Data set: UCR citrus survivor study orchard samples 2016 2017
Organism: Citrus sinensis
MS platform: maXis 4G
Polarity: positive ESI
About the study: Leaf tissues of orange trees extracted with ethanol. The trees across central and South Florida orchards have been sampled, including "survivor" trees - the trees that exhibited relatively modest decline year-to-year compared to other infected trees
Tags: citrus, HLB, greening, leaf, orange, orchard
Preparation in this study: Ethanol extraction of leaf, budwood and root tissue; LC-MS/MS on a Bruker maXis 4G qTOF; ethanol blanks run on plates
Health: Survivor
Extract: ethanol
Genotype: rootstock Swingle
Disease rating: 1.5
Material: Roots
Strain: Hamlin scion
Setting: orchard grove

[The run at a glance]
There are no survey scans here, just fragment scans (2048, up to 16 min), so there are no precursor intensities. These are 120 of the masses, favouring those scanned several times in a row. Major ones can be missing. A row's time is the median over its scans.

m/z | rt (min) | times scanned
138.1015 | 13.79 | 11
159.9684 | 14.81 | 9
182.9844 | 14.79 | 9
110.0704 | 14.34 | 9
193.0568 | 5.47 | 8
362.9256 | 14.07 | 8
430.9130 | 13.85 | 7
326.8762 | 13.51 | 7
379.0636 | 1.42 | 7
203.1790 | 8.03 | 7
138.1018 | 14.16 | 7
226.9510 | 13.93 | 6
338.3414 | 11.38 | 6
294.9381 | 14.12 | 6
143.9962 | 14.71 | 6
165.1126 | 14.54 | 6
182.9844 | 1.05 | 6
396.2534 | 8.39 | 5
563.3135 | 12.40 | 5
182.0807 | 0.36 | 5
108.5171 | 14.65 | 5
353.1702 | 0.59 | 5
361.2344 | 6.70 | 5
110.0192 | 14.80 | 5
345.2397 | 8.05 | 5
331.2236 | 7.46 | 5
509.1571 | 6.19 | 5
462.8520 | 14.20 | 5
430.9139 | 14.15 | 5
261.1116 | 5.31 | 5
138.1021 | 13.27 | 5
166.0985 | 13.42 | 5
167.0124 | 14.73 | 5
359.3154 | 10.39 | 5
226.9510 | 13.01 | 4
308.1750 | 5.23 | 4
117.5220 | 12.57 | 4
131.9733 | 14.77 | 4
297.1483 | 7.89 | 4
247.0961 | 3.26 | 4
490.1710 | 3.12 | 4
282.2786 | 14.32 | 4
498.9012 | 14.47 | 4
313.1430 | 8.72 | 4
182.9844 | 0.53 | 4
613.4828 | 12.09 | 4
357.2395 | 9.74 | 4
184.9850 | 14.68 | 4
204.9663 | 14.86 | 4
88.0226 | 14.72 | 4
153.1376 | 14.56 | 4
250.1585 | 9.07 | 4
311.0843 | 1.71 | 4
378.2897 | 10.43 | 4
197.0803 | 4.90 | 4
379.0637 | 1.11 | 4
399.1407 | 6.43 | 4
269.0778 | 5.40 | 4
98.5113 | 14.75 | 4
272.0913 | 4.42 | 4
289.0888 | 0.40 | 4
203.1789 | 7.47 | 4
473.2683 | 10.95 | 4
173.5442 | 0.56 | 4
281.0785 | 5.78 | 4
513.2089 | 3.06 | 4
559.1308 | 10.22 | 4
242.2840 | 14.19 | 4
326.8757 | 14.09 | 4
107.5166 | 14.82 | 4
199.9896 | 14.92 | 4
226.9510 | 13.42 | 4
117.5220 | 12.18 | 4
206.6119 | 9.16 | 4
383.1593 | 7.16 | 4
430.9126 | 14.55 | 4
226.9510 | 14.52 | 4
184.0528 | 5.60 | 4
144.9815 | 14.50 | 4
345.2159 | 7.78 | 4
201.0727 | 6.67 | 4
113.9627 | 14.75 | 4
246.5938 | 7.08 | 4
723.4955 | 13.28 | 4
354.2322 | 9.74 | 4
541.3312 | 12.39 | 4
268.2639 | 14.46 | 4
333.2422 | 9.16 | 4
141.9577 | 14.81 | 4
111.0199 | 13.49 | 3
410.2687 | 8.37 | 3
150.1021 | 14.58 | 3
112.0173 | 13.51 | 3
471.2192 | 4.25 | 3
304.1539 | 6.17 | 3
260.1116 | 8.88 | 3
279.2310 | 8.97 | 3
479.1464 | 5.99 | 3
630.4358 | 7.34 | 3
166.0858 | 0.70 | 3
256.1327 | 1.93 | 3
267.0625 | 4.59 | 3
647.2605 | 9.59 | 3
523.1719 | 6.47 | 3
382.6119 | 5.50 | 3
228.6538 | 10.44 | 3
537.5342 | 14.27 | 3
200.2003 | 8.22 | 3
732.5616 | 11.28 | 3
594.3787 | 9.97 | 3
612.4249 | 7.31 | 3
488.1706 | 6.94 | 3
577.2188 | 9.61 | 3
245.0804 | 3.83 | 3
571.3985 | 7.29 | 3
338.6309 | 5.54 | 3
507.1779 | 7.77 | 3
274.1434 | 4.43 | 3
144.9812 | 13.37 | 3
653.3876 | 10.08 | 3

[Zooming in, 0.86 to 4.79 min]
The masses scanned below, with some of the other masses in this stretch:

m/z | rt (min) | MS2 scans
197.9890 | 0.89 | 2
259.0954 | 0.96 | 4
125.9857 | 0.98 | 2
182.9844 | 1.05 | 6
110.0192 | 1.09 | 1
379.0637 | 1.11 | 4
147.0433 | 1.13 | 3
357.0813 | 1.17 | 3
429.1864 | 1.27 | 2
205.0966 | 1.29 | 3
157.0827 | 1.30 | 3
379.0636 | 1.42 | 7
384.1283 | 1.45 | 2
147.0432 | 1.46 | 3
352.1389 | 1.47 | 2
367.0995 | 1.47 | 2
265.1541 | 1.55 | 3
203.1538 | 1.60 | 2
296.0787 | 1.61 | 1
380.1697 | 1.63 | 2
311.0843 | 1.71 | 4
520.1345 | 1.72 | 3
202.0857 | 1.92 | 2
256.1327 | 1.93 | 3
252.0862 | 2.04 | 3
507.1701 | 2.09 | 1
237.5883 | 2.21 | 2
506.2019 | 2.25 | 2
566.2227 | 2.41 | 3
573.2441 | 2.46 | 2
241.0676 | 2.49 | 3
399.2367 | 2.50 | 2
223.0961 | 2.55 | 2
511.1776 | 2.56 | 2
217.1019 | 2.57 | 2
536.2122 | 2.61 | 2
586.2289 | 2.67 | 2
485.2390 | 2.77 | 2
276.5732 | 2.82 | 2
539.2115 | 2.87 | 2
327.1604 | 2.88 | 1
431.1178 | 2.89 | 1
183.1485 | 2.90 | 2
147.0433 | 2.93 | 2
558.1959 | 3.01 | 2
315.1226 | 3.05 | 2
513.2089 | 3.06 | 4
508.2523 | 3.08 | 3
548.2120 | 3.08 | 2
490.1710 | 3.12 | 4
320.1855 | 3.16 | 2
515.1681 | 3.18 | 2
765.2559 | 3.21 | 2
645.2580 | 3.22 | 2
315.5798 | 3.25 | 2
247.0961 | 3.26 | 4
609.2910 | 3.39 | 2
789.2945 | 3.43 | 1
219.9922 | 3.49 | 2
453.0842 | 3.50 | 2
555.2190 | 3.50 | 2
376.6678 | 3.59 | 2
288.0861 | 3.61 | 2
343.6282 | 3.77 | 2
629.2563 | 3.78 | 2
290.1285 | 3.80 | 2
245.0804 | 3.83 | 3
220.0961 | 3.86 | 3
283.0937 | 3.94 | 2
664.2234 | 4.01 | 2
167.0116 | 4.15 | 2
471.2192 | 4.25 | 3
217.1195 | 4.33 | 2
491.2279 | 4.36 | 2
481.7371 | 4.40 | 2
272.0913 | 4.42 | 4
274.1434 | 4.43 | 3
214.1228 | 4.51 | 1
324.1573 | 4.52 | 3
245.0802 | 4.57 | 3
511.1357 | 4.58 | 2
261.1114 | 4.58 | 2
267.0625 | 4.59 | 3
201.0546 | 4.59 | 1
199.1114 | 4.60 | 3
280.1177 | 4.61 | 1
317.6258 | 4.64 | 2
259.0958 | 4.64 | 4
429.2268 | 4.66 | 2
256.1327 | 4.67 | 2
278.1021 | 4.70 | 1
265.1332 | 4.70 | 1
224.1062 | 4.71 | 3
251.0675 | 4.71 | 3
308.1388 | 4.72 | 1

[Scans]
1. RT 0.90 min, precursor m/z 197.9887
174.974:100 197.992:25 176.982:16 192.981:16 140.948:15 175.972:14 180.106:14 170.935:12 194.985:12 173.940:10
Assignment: Likely inorganic or metal-containing ion. This scan alone may not settle the call.

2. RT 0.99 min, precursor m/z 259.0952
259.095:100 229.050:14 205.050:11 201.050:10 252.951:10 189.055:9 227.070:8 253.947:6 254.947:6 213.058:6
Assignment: Best ion formula, uncertain: C15H15O4+.

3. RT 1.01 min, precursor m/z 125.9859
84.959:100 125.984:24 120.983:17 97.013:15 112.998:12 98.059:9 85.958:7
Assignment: Reads as calcium adduct ion (CaC3H4NO2+). This scan alone may not settle the call.

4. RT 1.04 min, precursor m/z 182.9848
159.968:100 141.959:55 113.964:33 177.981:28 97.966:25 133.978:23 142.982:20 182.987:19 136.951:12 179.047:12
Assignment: Likely inorganic or metal-containing ion. This scan alone may not settle the call.

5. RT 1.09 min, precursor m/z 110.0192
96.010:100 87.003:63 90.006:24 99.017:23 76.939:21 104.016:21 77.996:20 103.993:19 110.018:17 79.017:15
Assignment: Likely inorganic or metal-containing ion. This scan alone may not settle the call.

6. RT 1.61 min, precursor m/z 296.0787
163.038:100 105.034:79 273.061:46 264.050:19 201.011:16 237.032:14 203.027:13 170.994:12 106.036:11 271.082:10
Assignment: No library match. No formula scored well.

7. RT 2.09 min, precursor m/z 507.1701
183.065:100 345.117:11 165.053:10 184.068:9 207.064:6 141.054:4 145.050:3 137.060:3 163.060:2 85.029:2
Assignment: Ion C21H31O14+, likely [M+H]+ of C21H30O14; structure open. Likely class: Organooxygen compounds.
Peaks: 141.054 C7H9O3+; 183.065 C9H11O4+; 207.064 C11H11O4+; 345.117 C15H21O9+

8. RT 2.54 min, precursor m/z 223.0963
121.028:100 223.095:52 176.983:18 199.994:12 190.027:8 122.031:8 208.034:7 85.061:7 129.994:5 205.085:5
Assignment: Ion formula C12H15O4+; adduct and structure open.
Peaks: 121.028 C7H5O2+; 205.085 C12H13O3+ (H2O lost); 223.095 C12H15O4+ precursor

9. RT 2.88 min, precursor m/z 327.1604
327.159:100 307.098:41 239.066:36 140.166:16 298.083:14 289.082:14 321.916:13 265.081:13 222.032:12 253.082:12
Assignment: Best ion formula, uncertain: C20H23O4+. This scan alone may not settle the call. Much of the strong signal is not assigned to this ion.

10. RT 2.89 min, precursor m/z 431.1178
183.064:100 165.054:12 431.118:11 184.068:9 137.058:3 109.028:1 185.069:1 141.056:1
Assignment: Ion C18H23O12+, likely [M+H]+ of C18H22O12; structure open. Likely class: Organooxygen compounds.
Peaks: 165.054 C9H9O3+; 183.064 C9H11O4+; 431.118 C18H23O12+ precursor

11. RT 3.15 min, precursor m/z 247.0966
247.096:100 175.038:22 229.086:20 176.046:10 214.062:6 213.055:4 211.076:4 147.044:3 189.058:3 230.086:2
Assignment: Tentative: Marmesin (C14H14O4, [M+H]+), CC(C)(O)C1Cc2cc3ccc(=O)oc3cc2O1, or a close isomer. The spectrum does not separate it from Aegelinol (CC1(C)Oc2cc3oc(=O)ccc3cc2CC1O). (Phenylpropanoids and polyketides > Coumarins and derivatives).
Peaks: 147.044 C9H7O2+; 175.038 C10H7O3+ (C4H8O lost); 211.076 C14H11O2+ (2 H2O lost); 213.055 C13H9O3+; 229.086 C14H13O3+ (H2O lost); 247.096 C14H15O4+ precursor

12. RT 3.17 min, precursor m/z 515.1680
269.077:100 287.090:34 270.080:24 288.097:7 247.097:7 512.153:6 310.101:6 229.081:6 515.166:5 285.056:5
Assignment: Comes out with scan 11, and together they fit one molecule, C14H14O4, as [M+H]+ there and [2M+Na]+ here. So this ion is probably C28H28NaO8+.
Peaks: 229.081 C12H14NaO3+; 247.097 C14H15O4+; 269.077 C14H14NaO4+; 515.166 C28H28NaO8+ precursor

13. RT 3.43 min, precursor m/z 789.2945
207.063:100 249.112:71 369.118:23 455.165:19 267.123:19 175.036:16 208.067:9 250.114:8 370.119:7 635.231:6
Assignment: Ion C39H49O17+, likely [M+H]+ of C39H48O17; structure open. Likely class: Lignan glycosides.
Possible structures for C39H48O17 [M+H]+ (probability): COc1cc(C=CC(=O)OCC2OC(OCC3C(CO)Cc4cc(OC)c(O)c(OC)c4C3c3cc(OC)c(O)c(OC)c3)C(O)C(O)C2O)cc(OC)c1O 48%; COc1cc(C=CC(=O)OCC2OC(OCC3C(Cc4cc(OC)c(O)c(OC)c4)COC3c3cc(OC)c(O)c(OC)c3)C(O)C(O)C2O)cc(OC)c1O 6%; COc1cc(C=CC(=O)OCC2OC(OCC3C(OC)Cc4cc(OC)c(O)c(OC)c4C3c3cc(OC)c(O)c(OC)c3)C(O)C(O)C2O)cc(OC)c1O 6%; none of these 40%
Peaks: 207.063 C11H11O4+; 249.112 C14H17O4+; 267.123 C14H19O5+; 369.118 C17H21O9+; 635.231 C31H39O14+

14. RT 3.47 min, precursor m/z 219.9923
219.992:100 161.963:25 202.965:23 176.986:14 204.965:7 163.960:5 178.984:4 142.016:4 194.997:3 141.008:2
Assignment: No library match. Ranked ion formulas (unconfirmed): C6H6NO6S+, score 0.10. Precursor loses NH3 to 202.965, HNCO to 176.986.

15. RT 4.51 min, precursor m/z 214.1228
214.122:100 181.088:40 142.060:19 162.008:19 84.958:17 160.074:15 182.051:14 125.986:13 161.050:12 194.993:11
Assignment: Best ion formula, uncertain: C14H16NO+.

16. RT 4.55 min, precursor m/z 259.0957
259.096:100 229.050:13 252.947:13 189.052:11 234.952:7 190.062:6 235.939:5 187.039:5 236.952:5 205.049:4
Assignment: Best ion formula, uncertain: C15H15O4+.

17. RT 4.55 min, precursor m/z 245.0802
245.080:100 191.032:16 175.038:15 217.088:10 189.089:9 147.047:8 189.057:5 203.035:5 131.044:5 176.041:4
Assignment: Ion formula C14H13O4+; adduct and structure open. This scan alone may not settle the call.

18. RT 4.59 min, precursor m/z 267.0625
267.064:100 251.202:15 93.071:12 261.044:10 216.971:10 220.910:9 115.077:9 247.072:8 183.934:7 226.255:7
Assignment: Best ion formula, uncertain: C14H12NaO4+. This ion alone may not settle the call.

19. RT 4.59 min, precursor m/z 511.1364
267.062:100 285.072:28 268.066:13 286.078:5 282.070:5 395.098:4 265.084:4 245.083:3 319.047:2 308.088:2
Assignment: Best ion formula, uncertain: C28H24NaO8+.
Peaks: 267.062 C14H12NaO4+; 285.072 C14H14NaO5+

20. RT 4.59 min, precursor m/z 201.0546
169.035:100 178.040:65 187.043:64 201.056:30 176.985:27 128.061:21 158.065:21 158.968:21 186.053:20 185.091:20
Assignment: Best ion formula, uncertain: C12H9O3+. May be an in-source fragment. Much of the strong signal is not assigned to this ion.

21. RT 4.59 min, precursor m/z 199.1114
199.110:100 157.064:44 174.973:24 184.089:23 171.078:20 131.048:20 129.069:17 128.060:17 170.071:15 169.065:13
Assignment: Ion formula C14H15O+; adduct and structure open. This scan alone may not settle the call.

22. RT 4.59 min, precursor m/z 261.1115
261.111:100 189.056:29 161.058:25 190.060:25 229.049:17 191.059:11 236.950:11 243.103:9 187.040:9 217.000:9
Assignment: Ion C15H17O4+, likely [M+H]+ of C15H16O4; structure open.

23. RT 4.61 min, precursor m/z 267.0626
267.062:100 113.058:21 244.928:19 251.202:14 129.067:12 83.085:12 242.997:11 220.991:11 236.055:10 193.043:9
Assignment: Ion formula C14H12NaO4+; adduct and structure open. This ion alone may not settle the call.

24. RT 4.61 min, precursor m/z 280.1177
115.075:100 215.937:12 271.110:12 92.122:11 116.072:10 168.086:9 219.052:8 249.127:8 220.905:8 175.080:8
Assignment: Tentatively oxolan-2-ylmethyl 2-(2-carbamoylphenoxy)acetate, NC(=O)c1ccccc1OCC(=O)OCC1CCCO1 (C14H17NO5, [M+H]+).
Possible structures for C14H17NO5 [M+H]+ (probability): oxolan-2-ylmethyl 2-(2-carbamoylphenoxy)acetate, NC(=O)c1ccccc1OCC(=O)OCC1CCCO1 60%; none of these 40%
Peaks: 115.075 C6H11O2+; 116.072 C5H10NO2+

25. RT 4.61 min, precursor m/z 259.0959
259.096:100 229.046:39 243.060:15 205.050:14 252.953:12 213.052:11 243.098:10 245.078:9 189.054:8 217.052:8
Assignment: Ion formula C15H15O4+; adduct and structure open.

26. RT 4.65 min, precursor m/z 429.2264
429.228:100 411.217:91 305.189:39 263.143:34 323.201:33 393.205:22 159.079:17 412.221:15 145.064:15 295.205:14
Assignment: Ion C25H33O6+, likely [M+H]+ of C25H32O6; structure open.
Peaks: 145.064 C10H9O+; 263.143 C19H19O+; 295.205 C21H27O+; 305.189 C22H25O+; 323.201 C22H27O2+; 393.205 C25H29O4+ (2 H2O lost); 411.217 C25H31O5+ (H2O lost); 429.228 C25H33O6+ precursor

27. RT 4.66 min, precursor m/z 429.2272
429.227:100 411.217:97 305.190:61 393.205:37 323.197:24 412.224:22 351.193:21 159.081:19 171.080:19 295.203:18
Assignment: Ion C25H33O6+, likely [M+H]+ of C25H32O6; structure open.
Possible structures for C25H32O6 [M+H]+ (probability): andilesin A, CC1(C)OC(=O)C=CC2(C)C1CCC13CC4(C)C(=O)C(C)(CC21)C31COC(=O)C1C4O 7%; Preaustinoid E, C=C1C2(C)CC3C4(C)C=CC(=O)OC(C)(C)C4CCC3(C)C13C(=O)OC(C)C3(O)C2=O 4%; none of these 89%
Peaks: 159.081 C11H11O+; 171.080 C12H11O+; 295.203 C21H27O+; 305.190 C22H25O+; 351.193 C23H27O3+ (C2H6O3 lost); 393.205 C25H29O4+ (2 H2O lost); 411.217 C25H31O5+ (H2O lost); 429.227 C25H33O6+ precursor

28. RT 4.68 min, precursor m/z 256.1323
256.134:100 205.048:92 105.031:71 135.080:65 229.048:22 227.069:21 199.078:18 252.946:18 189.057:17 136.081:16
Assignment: Best ion formula, uncertain: C16H18NO2+. Much of the strong signal is not assigned to this ion.

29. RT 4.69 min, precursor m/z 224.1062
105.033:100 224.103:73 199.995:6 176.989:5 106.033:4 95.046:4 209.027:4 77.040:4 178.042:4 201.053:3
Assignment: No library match. Ranked ion formulas (unconfirmed): C15H14NO+, score 0.73. Top candidate: [M+H]+ of C15H13NO.

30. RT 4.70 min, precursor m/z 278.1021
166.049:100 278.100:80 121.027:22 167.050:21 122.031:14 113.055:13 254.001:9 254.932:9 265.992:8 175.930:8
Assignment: Best ion formula, uncertain: C14H16NO5+. This scan alone may not settle the call.
Peaks: 121.027 C7H5O2+; 166.049 C8H8NO3+; 278.100 C14H16NO5+ precursor

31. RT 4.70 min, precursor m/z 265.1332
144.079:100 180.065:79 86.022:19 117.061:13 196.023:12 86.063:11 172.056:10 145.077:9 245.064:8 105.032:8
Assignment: Best ion formula, uncertain: C17H17N2O+. Much of the strong signal is not assigned to this ion.

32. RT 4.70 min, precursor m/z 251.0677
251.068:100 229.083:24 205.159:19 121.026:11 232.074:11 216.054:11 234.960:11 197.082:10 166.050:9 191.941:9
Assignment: Ion formula C14H12NaO3+; adduct and structure open. This ion alone may not settle the call.

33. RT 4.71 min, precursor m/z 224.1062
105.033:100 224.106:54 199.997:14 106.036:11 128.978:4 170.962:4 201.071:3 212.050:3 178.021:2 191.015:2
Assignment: Ion formula C15H14NO+; adduct and structure open. This scan alone may not settle the call.
Peaks: 105.033 C7H5O+; 224.106 C15H14NO+ precursor

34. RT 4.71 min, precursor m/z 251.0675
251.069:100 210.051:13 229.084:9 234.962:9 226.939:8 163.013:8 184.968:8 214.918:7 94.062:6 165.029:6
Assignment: Ion formula C14H12NaO3+; adduct and structure open. This ion alone may not settle the call.

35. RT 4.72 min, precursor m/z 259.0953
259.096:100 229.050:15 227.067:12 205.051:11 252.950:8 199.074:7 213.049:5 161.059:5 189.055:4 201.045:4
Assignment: Best ion formula, uncertain: C15H15O4+.

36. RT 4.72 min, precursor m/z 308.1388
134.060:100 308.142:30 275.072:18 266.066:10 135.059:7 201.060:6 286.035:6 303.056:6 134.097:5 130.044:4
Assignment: Tentatively Anitrazafen, COc1ccc(-c2nnc(C)nc2-c2ccc(OC)cc2)cc1 (C18H17N3O2, [M+H]+).
Possible structures for C18H17N3O2 [M+H]+ (probability): Anitrazafen, COc1ccc(-c2nnc(C)nc2-c2ccc(OC)cc2)cc1 61%; none of these 39%
Peaks: 134.060 C8H8NO+; 134.097 C9H12N+; 308.142 C18H18N3O2+ precursor

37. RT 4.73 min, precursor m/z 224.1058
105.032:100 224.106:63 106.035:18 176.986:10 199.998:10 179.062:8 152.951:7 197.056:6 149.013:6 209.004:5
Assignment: Ion formula C15H14NO+; adduct and structure open. This scan alone may not settle the call.
Peaks: 105.032 C7H5O+; 224.106 C15H14NO+ precursor

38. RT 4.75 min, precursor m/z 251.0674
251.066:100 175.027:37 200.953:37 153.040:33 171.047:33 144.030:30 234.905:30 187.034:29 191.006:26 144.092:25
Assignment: Ion formula C14H12NaO3+; adduct and structure open. This ion alone may not settle the call. Much of the strong signal is not assigned to this ion.

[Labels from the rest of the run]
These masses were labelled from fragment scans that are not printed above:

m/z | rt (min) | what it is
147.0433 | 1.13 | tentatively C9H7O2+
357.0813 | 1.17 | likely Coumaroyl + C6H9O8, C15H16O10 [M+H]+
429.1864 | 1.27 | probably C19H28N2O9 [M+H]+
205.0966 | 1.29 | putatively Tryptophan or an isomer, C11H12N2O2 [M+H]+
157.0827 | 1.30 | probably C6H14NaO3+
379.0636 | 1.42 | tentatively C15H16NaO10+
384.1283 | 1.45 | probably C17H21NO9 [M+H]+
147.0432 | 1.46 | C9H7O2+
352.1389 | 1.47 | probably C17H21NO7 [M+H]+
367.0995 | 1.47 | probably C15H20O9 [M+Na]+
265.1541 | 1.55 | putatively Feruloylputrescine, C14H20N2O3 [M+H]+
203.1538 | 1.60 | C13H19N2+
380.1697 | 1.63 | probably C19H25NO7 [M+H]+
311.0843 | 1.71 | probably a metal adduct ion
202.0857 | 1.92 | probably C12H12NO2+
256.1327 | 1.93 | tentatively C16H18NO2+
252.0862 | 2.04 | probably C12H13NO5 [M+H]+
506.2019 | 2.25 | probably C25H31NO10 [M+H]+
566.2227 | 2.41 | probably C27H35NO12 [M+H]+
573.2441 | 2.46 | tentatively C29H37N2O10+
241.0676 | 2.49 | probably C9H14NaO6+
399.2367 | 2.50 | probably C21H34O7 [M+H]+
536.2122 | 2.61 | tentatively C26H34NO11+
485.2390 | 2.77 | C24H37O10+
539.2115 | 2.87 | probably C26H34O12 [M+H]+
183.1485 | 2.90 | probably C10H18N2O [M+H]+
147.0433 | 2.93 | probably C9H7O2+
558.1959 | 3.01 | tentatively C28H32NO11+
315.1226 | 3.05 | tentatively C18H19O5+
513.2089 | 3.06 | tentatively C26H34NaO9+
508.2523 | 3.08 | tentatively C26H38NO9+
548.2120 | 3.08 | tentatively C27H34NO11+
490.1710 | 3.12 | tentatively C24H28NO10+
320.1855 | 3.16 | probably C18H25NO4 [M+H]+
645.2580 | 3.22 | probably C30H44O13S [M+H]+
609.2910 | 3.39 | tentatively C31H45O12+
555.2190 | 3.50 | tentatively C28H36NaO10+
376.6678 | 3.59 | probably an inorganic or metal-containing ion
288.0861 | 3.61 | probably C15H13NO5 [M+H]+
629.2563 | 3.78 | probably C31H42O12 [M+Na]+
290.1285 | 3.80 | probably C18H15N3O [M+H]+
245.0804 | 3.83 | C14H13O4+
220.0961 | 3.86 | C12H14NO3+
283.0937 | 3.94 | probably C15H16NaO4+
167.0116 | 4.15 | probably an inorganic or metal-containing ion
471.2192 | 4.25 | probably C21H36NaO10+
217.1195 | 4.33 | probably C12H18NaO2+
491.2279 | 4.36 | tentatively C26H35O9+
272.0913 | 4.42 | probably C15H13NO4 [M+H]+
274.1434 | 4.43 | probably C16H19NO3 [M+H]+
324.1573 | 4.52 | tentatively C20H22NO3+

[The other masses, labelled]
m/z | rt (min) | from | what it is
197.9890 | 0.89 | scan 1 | probably an inorganic or metal-containing ion
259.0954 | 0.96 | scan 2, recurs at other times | tentatively C15H15O4+ (perhaps background, or a peak's tail)
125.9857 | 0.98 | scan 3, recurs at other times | probably a calcium adduct ion (perhaps background, or a peak's tail)
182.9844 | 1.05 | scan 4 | probably an inorganic or metal-containing ion
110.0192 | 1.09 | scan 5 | probably an inorganic or metal-containing ion
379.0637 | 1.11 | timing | probably [M+Na]+ of the molecule that gives 357.0813 (likely Coumaroyl + C6H9O8)
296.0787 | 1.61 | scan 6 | unassigned
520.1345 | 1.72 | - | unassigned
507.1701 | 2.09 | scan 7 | probably C21H30O14 [M+H]+
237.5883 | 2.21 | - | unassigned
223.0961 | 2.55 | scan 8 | C12H15O4+
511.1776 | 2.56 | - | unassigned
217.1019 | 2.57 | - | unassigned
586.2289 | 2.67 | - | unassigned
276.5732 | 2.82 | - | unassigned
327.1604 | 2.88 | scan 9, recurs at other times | tentatively C20H23O4+ (the spectrum may be mixed) (perhaps background, or a peak's tail)
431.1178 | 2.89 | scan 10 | probably C18H22O12 [M+H]+
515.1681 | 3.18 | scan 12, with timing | probably [2M+Na]+ of the molecule that gives 247.0961 (tentatively Marmesin or an isomer)
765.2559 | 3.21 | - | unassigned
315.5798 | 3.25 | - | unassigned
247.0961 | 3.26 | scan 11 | tentatively Marmesin or an isomer, C14H14O4 [M+H]+
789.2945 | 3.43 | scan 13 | probably C39H48O17 [M+H]+
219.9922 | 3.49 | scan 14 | unassigned
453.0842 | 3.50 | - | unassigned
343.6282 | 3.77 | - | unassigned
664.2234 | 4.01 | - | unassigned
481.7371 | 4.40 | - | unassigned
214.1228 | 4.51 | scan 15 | tentatively C14H16NO+
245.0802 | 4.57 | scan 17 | probably C14H13O4+
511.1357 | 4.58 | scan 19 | tentatively C28H24NaO8+
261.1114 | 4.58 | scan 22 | probably C15H16O4 [M+H]+
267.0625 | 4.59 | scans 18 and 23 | tentatively C14H12NaO4+
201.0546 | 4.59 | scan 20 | tentatively C12H9O3+ (the spectrum may be mixed)
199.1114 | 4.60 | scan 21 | probably C14H15O+
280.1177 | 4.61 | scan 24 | tentatively oxolan-2-ylmethyl 2-(2-carbamoylphenoxy)acetate, C14H17NO5 [M+H]+
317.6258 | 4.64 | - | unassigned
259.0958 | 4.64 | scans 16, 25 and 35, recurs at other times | tentatively C15H15O4+ (perhaps background, or a peak's tail)
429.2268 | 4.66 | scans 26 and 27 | probably C25H32O6 [M+H]+
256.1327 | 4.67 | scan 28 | tentatively C16H18NO2+ (the spectrum may be mixed)
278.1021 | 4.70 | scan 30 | tentatively C14H16NO5+
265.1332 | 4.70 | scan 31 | tentatively C17H17N2O+ (the spectrum may be mixed)
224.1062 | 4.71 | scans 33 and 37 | probably C15H14NO+
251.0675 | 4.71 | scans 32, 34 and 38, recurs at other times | probably C14H12NaO3+ (perhaps background, or a peak's tail)
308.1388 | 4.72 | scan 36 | tentatively Anitrazafen, C18H17N3O2 [M+H]+

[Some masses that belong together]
- At 1.17 min, 2 masses probably come from one molecule, likely Coumaroyl + C6H9O8 (C15H16O10): 357.0813 [M+H]+ and 379.0637 [M+Na]+.
- At 3.26 min, 2 masses probably come from one molecule, tentatively Marmesin or an isomer (C14H14O4): 247.0961 [M+H]+ and 515.1681 [2M+Na]+.